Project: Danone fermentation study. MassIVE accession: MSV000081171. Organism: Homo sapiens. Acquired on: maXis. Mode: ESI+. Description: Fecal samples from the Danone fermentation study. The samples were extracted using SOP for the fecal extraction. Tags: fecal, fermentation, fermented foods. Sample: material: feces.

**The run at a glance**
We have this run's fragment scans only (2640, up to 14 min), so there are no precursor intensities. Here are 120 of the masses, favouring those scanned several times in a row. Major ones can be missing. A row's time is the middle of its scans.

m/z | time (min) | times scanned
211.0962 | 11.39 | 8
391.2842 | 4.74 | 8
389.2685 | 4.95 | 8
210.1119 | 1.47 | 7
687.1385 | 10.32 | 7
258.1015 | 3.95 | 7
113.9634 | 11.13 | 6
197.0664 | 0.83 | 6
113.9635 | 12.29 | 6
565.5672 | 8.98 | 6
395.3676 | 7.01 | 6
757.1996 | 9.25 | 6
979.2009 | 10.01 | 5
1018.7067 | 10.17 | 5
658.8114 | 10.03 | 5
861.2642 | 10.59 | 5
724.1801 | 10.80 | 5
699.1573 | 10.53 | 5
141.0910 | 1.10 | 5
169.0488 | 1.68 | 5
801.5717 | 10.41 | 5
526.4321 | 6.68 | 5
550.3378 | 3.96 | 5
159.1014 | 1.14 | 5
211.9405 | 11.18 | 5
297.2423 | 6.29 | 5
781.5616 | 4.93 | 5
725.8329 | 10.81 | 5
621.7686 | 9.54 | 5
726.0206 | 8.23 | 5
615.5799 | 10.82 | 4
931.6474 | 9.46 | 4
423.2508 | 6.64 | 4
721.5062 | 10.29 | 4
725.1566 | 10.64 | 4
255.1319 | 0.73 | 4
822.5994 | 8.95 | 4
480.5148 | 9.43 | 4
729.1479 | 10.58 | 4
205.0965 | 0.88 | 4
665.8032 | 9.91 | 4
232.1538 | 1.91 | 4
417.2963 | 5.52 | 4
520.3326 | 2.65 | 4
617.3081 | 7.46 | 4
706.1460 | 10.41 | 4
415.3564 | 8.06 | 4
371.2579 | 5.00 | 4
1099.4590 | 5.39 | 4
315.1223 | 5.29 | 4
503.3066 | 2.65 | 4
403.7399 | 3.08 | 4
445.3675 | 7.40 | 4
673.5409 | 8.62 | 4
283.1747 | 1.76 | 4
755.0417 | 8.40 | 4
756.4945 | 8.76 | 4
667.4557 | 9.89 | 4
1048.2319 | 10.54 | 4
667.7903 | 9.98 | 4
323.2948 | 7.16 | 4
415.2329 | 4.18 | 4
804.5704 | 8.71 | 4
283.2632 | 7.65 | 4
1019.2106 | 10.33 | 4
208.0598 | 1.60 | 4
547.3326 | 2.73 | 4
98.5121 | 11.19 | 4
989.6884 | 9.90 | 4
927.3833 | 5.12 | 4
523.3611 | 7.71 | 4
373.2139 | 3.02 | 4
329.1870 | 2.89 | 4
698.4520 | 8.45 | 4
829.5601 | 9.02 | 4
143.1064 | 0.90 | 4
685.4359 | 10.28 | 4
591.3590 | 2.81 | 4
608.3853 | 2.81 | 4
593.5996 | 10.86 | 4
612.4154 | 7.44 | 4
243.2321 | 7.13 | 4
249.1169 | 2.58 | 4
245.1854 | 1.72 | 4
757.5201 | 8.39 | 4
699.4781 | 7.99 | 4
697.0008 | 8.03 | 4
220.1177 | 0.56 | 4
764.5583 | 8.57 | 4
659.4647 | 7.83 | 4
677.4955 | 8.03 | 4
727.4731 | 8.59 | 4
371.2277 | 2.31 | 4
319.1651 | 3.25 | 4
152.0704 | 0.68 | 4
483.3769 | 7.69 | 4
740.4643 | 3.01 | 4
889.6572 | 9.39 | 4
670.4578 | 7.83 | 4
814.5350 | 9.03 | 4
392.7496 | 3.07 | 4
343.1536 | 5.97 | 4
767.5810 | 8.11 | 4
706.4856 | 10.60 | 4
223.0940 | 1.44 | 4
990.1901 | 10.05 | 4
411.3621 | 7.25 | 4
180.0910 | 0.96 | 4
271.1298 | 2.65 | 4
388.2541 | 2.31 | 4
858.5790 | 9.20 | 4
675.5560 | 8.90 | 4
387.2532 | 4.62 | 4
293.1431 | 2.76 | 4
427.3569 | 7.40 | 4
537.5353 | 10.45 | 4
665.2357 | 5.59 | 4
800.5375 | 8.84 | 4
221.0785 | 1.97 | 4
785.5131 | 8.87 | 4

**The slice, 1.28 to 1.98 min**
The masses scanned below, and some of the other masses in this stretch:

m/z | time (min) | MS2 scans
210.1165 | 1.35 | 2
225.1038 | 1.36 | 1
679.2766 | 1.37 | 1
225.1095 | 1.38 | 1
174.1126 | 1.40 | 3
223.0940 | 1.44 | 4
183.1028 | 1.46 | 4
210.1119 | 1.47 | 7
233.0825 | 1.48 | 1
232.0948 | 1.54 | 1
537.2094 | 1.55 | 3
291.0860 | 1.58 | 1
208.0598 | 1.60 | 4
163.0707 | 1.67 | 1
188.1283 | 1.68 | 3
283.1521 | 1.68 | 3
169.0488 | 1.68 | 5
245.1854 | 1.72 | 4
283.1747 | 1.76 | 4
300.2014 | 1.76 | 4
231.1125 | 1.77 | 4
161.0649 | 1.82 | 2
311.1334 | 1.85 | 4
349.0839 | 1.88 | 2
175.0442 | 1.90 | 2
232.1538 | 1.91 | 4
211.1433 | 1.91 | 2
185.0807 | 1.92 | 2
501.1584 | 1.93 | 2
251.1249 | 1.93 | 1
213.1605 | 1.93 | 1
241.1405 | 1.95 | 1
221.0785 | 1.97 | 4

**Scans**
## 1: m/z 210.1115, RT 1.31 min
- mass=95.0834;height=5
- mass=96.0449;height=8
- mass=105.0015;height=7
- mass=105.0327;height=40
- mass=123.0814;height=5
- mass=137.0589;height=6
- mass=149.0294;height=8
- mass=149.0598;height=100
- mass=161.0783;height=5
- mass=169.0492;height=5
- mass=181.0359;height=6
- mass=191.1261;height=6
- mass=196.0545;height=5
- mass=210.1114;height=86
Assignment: Ion formula C11H16NO3+; adduct and structure open. Likely class: Benzene and substituted derivatives. This scan alone may not settle the call.
Peak formulas, by exact mass:
- 210.1114 = precursor
- 149.0598 = C9H9O2+ (loss of C2H7NO)
- 137.0589 = C8H9O2+ (loss of C3H7NO)
- 105.0327 = C7H5O+
- 96.0449 = C5H6NO+

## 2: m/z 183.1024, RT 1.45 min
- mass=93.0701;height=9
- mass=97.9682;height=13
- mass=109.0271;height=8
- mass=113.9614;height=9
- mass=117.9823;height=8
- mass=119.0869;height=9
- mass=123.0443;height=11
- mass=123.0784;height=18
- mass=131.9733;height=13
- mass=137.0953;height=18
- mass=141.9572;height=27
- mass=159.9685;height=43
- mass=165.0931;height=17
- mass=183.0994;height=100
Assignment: Neutral losses: CH2O2 + H2O to 119.0869. Fragments with one fitting formula: 123.0443 C7H7O2+, 93.0701 C7H9+.

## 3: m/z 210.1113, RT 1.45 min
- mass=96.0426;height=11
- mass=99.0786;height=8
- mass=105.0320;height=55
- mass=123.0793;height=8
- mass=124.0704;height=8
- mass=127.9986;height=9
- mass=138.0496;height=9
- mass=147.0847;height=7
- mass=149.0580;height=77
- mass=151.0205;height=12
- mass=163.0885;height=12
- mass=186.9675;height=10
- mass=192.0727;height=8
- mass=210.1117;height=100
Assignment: Ion formula probably C11H16NO3+. This scan alone may not settle the call.

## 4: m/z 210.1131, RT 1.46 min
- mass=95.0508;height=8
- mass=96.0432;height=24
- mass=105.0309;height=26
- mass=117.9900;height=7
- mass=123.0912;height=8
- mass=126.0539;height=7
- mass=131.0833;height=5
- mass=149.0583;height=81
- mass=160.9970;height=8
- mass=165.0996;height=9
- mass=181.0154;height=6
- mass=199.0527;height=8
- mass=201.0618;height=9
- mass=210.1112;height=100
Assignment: Ion formula C11H16NO3+; adduct and structure open. This scan alone may not settle the call.

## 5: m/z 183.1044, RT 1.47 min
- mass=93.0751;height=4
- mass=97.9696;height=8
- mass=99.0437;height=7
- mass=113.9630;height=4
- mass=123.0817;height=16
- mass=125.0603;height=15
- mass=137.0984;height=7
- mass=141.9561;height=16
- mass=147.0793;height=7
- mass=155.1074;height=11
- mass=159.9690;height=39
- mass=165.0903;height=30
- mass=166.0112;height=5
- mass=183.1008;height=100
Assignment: Neutral losses: CH2O2 to 137.0984.

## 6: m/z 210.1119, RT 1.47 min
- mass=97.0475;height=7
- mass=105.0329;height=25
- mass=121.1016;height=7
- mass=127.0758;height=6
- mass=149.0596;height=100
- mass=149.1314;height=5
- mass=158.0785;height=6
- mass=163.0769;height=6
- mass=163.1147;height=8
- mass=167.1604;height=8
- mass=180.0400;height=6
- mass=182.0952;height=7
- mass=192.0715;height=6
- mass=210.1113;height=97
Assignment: Ion formula probably C11H16NO3+.
Peak formulas, by exact mass:
- 210.1113 = precursor
- 149.0596 = C9H9O2+ (loss of C2H7NO)
- 127.0758 = C7H11O2+ (loss of C4H5NO)
- 121.1016 = C9H13+ (loss of C2H3NO3)
- 105.0329 = C7H5O+

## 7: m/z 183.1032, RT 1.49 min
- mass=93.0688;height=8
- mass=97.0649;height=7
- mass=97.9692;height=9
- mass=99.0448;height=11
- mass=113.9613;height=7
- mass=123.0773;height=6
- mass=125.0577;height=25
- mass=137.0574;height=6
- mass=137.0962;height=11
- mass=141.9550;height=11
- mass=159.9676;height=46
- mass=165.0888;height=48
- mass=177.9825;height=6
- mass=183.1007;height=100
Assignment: Fragments with one fitting formula: 137.0962 C9H13O+, 97.0649 C6H9O+.

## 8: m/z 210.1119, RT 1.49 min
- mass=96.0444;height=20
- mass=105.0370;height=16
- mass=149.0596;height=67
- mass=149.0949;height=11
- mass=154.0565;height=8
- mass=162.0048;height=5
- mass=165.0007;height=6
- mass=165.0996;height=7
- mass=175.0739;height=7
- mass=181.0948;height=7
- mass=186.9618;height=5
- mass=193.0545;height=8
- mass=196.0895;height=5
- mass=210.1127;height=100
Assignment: Likely formula C11H15NO3 ([M+H]+, ion C11H16NO3+).
Peak formulas, by exact mass:
- 210.1127 = precursor
- 149.0949 = C10H13O+ (loss of CH3NO2)
- 149.0596 = C9H9O2+ (loss of C2H7NO)
- 96.0444 = C5H6NO+

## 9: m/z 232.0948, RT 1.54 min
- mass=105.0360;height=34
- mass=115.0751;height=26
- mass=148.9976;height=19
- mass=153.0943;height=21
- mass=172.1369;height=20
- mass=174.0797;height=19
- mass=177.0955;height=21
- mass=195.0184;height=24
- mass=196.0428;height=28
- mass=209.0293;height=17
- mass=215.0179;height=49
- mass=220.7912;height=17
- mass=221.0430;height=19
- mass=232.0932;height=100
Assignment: Ion formula C11H15NNaO3+; adduct and structure open. Another ion of the same compound would help confirm this. Much of the strong signal is not assigned to this ion.

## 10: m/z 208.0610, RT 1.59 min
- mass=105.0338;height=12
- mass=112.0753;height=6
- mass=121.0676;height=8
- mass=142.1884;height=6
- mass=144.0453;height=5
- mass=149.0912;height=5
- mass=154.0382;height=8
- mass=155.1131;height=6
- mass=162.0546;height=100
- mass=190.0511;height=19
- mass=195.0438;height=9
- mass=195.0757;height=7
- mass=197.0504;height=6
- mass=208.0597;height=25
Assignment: Ion formula probably C10H10NO4+.
Peak formulas, by exact mass:
- 208.0597 = precursor
- 162.0546 = C9H8NO2+ (loss of CH2O2)
- 105.0338 = C7H5O+

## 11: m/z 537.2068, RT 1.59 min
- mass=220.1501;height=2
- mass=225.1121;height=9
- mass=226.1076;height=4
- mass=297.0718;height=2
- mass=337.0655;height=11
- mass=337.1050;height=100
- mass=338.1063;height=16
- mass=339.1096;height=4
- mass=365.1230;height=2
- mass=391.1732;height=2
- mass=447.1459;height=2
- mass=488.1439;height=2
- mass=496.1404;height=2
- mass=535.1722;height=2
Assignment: Unassigned.

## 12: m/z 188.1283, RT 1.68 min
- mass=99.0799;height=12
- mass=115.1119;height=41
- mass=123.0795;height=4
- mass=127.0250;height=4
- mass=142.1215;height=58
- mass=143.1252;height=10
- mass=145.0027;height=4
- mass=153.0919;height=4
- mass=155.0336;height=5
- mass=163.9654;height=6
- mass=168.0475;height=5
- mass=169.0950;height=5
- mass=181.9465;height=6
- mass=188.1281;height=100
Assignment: Likely formula C9H17NO3 ([M+H]+, ion C9H18NO3+). This scan alone may not settle the call.
Peak formulas, by exact mass:
- 188.1281 = precursor
- 142.1215 = C8H16NO+ (loss of CH2O2)
- 123.0795 = C8H11O+
- 115.1119 = C7H15O+ (loss of C2H3NO2)
- 99.0799 = C6H11O+ (loss of C3H7NO2)

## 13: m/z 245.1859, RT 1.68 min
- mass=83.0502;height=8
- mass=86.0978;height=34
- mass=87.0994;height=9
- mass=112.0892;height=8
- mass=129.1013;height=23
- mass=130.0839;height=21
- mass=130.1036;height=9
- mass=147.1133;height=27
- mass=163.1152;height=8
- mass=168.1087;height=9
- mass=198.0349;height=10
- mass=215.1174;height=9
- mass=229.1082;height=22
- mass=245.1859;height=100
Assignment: Ion formula probably C12H25N2O3+.

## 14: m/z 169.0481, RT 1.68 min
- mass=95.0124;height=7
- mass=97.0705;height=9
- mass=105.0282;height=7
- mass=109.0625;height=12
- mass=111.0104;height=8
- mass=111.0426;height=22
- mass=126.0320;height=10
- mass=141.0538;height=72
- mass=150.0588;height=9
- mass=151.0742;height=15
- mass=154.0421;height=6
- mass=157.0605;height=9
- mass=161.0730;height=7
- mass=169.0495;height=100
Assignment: Neutral losses: CO to 141.0538. Fragments with one fitting formula: 95.0124 C5H3O2+.

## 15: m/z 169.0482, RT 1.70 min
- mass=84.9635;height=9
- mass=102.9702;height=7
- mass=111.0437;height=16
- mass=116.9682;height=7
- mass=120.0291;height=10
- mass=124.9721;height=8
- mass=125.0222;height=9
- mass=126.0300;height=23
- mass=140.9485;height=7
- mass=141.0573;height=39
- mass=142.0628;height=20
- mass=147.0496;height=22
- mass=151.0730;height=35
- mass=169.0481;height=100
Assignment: Fragments with one fitting formula: 111.0437 C6H7O2+.

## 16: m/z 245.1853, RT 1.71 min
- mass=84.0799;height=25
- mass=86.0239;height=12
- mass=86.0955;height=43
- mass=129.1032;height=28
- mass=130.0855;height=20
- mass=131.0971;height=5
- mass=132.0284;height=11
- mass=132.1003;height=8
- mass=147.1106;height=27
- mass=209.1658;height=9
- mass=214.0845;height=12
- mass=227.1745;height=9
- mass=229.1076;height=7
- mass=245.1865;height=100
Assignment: Likely formula C12H24N2O3 ([M+H]+, ion C12H25N2O3+).

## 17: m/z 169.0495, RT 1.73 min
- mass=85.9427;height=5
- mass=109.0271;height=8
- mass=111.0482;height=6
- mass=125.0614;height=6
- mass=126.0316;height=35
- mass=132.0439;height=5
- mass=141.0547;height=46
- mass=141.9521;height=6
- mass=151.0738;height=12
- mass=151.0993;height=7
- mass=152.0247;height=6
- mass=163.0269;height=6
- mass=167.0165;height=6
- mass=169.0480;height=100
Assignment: Likely formula C8H8O4 ([M+H]+, ion C8H9O4+).
Structure candidates for C8H8O4 [M+H]+, most likely first:
- 2-hydroxy-5-methoxy-3-methylcyclohexa-2,5-diene-1,4-dione, COC1=CC(=O)C(O)=C(C)C1=O, p=0.09
- 7-methoxy-1,3-benzodioxol-5-ol, COc1cc(O)cc2c1OCO2, p=0.09
- 5-Hydroxyvanillin, COc1cc(C=O)cc(O)c1O, p=0.09
- 2,6-Dimethoxyquinone, COC1=CC(=O)C=C(OC)C1=O, p=0.08
- not listed, p=0.65
Peak formulas, by exact mass:
- 169.0480 = precursor
- 141.0547 = C7H9O3+ (loss of CO)
- 126.0316 = C6H6O3+•

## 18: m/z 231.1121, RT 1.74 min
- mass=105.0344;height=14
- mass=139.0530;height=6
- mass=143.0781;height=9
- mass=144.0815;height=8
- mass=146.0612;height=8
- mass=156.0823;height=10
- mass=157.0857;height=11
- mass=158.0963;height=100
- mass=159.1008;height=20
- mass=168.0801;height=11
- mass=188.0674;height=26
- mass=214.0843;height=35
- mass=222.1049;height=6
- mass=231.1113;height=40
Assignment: Likely formula C13H14N2O2 ([M+H]+, ion C13H15N2O2+). This scan alone may not settle the call.
Structure candidates for C13H14N2O2 [M+H]+, most likely first:
- Tetrahydroharman-3-carboxylic acid, CC1NC(C(=O)O)Cc2c1[nH]c1ccccc21, p=0.19
- not listed, p=0.81
Peak formulas, by exact mass:
- 231.1113 = precursor
- 168.0801 = C12H10N+ (loss of CH5NO2)
- 158.0963 = C11H12N+ (loss of C2H3NO2)
- 144.0815 = C10H10N+ (loss of C3H5NO2)

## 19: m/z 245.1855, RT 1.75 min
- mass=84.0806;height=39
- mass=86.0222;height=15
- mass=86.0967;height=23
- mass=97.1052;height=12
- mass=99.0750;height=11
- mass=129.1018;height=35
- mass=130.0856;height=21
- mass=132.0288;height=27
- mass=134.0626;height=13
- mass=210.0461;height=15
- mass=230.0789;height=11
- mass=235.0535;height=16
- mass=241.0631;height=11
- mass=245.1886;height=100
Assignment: Fragments with one fitting formula: 86.0967 C5H12N+, 84.0806 C5H10N+.

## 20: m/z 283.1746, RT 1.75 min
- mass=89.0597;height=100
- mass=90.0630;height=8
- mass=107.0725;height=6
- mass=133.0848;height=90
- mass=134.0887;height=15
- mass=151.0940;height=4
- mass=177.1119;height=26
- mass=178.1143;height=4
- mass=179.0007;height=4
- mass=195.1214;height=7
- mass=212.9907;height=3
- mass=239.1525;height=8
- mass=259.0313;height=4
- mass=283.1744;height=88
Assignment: Tentatively Hexaethylene glycol, OCCOCCOCCOCCOCCOCCO (C12H26O7, [M+H]+). This scan alone may not settle the call.
Structure candidates for C12H26O7 [M+H]+, most likely first:
- Hexaethylene glycol, OCCOCCOCCOCCOCCOCCO, p=0.54
- not listed, p=0.46
Peak formulas, by exact mass:
- 283.1744 = precursor
- 177.1119 = C8H17O4+
- 133.0848 = C6H13O3+
- 89.0597 = C4H9O2+

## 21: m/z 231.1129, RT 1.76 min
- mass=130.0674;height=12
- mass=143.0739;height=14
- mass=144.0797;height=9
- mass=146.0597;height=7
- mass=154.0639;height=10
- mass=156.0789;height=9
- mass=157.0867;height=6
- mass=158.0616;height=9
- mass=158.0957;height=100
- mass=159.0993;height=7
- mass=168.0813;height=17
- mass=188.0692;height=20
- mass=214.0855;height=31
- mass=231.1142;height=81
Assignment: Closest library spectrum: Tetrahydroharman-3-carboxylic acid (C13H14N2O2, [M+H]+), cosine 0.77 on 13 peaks; too weak to name it. Formula candidates: C13H15N2O2+ 0.87. If right, neutral C13H14N2O2, [M+H]+. If C13H15N2O2+: assigned ions: 214.0855 C13H12NO2+, 168.0813 C12H10N+, 158.0957 C11H12N+, 146.0597 C9H8NO+, 144.0797 C10H10N+. Neutral losses: NH3 to 214.0855.

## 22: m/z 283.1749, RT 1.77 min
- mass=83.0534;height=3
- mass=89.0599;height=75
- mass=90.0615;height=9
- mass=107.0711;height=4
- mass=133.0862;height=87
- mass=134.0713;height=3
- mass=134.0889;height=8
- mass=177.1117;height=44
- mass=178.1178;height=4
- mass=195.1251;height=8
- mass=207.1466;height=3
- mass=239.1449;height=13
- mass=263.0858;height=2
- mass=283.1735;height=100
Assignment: Tentatively Hexaethylene glycol, OCCOCCOCCOCCOCCOCCO (C12H26O7, [M+H]+). This scan alone may not settle the call.
Structure candidates for C12H26O7 [M+H]+, most likely first:
- Hexaethylene glycol, OCCOCCOCCOCCOCCOCCO, p=0.54
- not listed, p=0.46
Peak formulas, by exact mass:
- 283.1735 = precursor
- 177.1117 = C8H17O4+
- 133.0862 = C6H13O3+
- 107.0711 = C4H11O3+
- 89.0599 = C4H9O2+

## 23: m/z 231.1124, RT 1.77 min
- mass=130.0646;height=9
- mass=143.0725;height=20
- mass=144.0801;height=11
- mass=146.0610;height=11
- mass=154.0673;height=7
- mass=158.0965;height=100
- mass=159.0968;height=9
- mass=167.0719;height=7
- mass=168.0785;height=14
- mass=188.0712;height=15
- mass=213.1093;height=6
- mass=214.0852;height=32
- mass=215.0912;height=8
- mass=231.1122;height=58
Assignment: Tentatively Tetrahydroharman-3-carboxylic acid, CC1NC(C(=O)O)Cc2c1[nH]c1ccccc21 (C13H14N2O2, [M+H]+). Likely class: Harmala alkaloids.
Structure candidates for C13H14N2O2 [M+H]+, most likely first:
- Tetrahydroharman-3-carboxylic acid, CC1NC(C(=O)O)Cc2c1[nH]c1ccccc21, p=0.70
- CC1c2c([nH]c3ccccc23)CNC1C(=O)O, p=0.04
- not listed, p=0.26
Peak formulas, by exact mass:
- 231.1122 = precursor
- 214.0852 = C13H12NO2+ (loss of NH3)
- 188.0712 = C11H10NO2+ (loss of C2H5N)
- 158.0965 = C11H12N+ (loss of C2H3NO2)
- 144.0801 = C10H10N+ (loss of C3H5NO2)
- 143.0725 = C10H9N+•
- 130.0646 = C9H8N+

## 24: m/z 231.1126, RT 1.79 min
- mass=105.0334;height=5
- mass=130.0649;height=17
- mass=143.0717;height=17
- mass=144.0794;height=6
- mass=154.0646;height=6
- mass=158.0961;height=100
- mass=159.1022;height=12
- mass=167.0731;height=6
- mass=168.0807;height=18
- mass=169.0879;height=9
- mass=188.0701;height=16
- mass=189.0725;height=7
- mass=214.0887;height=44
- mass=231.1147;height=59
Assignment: Fragments with one fitting formula: 158.0961 C11H12N+, 130.0649 C9H8N+.

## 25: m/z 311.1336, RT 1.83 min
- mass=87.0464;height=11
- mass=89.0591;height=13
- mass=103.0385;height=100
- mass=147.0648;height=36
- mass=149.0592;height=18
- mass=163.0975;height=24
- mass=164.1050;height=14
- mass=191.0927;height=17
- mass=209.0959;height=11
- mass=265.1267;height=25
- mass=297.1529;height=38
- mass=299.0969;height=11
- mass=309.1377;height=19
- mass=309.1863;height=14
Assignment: Ion formula probably C12H23O9+.
Structure candidates for C12H22O9 [M+H]+, most likely first:
- OCC1OC(OC2CC(O)C(O)C(CO)O2)CC(O)C1O, p=0.06
- COC(=O)OCCOCCOCCOCCOC(=O)OC, p=0.04
- not listed, p=0.90
Peak formulas, by exact mass:
- 265.1267 = C11H21O7+ (loss of CH2O2)
- 149.0592 = C9H9O2+
- 147.0648 = C6H11O4+
- 103.0385 = C4H7O3+
- 89.0591 = C4H9O2+

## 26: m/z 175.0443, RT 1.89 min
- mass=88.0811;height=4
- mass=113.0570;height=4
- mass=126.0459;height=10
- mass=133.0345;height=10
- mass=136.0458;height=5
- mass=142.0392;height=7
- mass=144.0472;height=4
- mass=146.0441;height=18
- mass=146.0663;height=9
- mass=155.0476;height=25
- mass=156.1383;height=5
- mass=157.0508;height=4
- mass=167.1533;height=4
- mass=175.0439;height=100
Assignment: Neutral losses: C2H2O to 133.0345.

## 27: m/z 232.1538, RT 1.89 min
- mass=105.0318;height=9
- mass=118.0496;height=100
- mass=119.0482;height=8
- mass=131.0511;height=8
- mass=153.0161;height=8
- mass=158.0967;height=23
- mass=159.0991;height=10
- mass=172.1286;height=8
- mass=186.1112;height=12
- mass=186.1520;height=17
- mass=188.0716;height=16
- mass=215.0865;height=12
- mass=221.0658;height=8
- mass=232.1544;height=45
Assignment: Ion formula probably C11H22NO4+.
Peak formulas, by exact mass:
- 232.1544 = precursor
- 119.0482 = C8H7O+
- 118.0496 = C4H8NO3+

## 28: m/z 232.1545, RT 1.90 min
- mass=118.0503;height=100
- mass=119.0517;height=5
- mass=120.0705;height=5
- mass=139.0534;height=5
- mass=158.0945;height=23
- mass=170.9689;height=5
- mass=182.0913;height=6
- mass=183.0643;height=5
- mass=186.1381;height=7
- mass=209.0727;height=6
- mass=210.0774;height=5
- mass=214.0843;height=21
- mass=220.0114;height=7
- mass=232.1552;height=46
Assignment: Ion formula probably C11H22NO4+.
Peak formulas, by exact mass:
- 232.1552 = precursor
- 118.0503 = C4H8NO3+

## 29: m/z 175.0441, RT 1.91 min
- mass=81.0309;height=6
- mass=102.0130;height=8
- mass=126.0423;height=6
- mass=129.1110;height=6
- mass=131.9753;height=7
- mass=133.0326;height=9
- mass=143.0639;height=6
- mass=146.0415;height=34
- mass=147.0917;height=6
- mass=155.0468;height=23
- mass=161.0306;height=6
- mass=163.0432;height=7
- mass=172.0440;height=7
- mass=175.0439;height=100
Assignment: Neutral losses: C2H2O to 133.0326.

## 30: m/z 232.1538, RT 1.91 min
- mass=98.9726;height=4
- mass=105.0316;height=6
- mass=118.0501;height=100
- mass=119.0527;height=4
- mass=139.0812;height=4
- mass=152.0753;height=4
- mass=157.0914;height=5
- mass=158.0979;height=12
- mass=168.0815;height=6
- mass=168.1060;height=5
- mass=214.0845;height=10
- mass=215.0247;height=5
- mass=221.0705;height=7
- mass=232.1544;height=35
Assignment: Ion formula probably C11H22NO4+.
Peak formulas, by exact mass:
- 232.1544 = precursor
- 118.0501 = C4H8NO3+

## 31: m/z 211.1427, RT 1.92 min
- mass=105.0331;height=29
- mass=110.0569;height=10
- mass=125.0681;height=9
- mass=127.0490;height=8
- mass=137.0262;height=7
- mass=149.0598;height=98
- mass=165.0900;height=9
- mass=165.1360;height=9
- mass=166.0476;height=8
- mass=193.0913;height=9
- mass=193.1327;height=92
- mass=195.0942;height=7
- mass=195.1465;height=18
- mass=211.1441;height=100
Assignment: Neutral losses: H2O to 193.1327.

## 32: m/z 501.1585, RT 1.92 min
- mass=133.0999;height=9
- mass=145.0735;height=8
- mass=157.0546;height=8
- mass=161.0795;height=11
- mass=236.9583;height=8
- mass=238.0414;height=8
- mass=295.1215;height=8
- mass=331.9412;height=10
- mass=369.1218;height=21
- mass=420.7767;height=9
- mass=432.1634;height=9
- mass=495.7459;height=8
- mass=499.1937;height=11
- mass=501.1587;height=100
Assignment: Ion formula probably C20H30NaO13+. This scan alone may not settle the call.

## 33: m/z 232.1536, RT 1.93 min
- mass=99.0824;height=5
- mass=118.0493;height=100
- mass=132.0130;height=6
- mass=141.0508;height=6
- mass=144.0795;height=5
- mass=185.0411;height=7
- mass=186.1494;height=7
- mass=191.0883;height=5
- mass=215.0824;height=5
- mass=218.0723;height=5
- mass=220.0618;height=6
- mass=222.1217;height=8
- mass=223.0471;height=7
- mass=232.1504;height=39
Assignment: Ion formula probably C11H22NO4+.
Peak formulas, by exact mass:
- 186.1494 = C10H20NO2+ (loss of CH2O2)
- 118.0493 = C4H8NO3+

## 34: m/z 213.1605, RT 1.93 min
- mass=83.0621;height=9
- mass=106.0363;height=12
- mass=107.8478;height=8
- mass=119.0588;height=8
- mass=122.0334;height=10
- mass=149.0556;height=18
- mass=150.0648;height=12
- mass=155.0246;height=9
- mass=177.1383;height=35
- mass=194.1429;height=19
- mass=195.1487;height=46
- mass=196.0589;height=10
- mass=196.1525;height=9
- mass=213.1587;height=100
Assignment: Ion formula C11H21N2O2+; adduct and structure open. This scan alone may not settle the call.

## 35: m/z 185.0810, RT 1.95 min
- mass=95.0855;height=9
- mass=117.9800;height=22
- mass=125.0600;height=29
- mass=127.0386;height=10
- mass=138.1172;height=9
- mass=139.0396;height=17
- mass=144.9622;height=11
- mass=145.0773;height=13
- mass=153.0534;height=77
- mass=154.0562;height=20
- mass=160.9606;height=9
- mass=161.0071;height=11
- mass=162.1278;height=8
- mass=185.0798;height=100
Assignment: Likely formula C9H12O4 ([M+H]+, ion C9H13O4+).

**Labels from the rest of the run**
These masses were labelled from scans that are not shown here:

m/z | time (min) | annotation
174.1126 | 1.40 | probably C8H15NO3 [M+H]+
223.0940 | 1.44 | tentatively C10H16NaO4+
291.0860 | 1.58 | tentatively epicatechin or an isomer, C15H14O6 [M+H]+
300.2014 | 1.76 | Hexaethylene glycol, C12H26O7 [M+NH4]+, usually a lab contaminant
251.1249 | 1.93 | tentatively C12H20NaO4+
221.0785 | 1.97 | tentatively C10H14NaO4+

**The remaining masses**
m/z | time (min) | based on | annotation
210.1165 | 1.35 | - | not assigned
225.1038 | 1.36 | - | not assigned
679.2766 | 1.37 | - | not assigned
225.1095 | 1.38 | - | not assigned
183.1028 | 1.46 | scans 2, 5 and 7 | not assigned
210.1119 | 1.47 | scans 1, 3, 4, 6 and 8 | probably C11H15NO3 [M+H]+
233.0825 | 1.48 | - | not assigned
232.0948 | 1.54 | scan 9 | probably C11H15NNaO3+ (the spectrum may be mixed)
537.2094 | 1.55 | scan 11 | not assigned
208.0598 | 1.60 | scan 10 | tentatively C10H10NO4+
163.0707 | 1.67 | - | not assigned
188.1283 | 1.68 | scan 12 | probably C9H17NO3 [M+H]+
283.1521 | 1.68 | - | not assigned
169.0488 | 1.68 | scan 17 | probably C8H8O4 [M+H]+
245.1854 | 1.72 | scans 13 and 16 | probably C12H24N2O3 [M+H]+
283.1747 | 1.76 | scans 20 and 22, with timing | probably [M+H]+ of the molecule that gives 300.2014 (Hexaethylene glycol), usually a lab contaminant
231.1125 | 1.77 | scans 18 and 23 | tentatively Tetrahydroharman-3-carboxylic acid, C13H14N2O2 [M+H]+
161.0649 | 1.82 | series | probably an ethoxylated polymer, in a series 44.026 Da apart in neutral mass
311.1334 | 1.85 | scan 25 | tentatively C12H23O9+
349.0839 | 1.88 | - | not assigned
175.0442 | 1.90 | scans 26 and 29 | not assigned
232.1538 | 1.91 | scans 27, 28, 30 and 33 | tentatively C11H22NO4+
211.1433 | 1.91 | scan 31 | not assigned
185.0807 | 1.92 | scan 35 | probably C9H12O4 [M+H]+
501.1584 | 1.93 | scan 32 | tentatively C20H30NaO13+
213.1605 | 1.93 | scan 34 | probably C11H21N2O2+
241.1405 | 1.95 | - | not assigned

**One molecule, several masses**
- At 1.76 min, 2 masses probably come from one molecule, Hexaethylene glycol (C12H26O7), usually a lab contaminant: 300.2014 [M+NH4]+ and 283.1747 [M+H]+.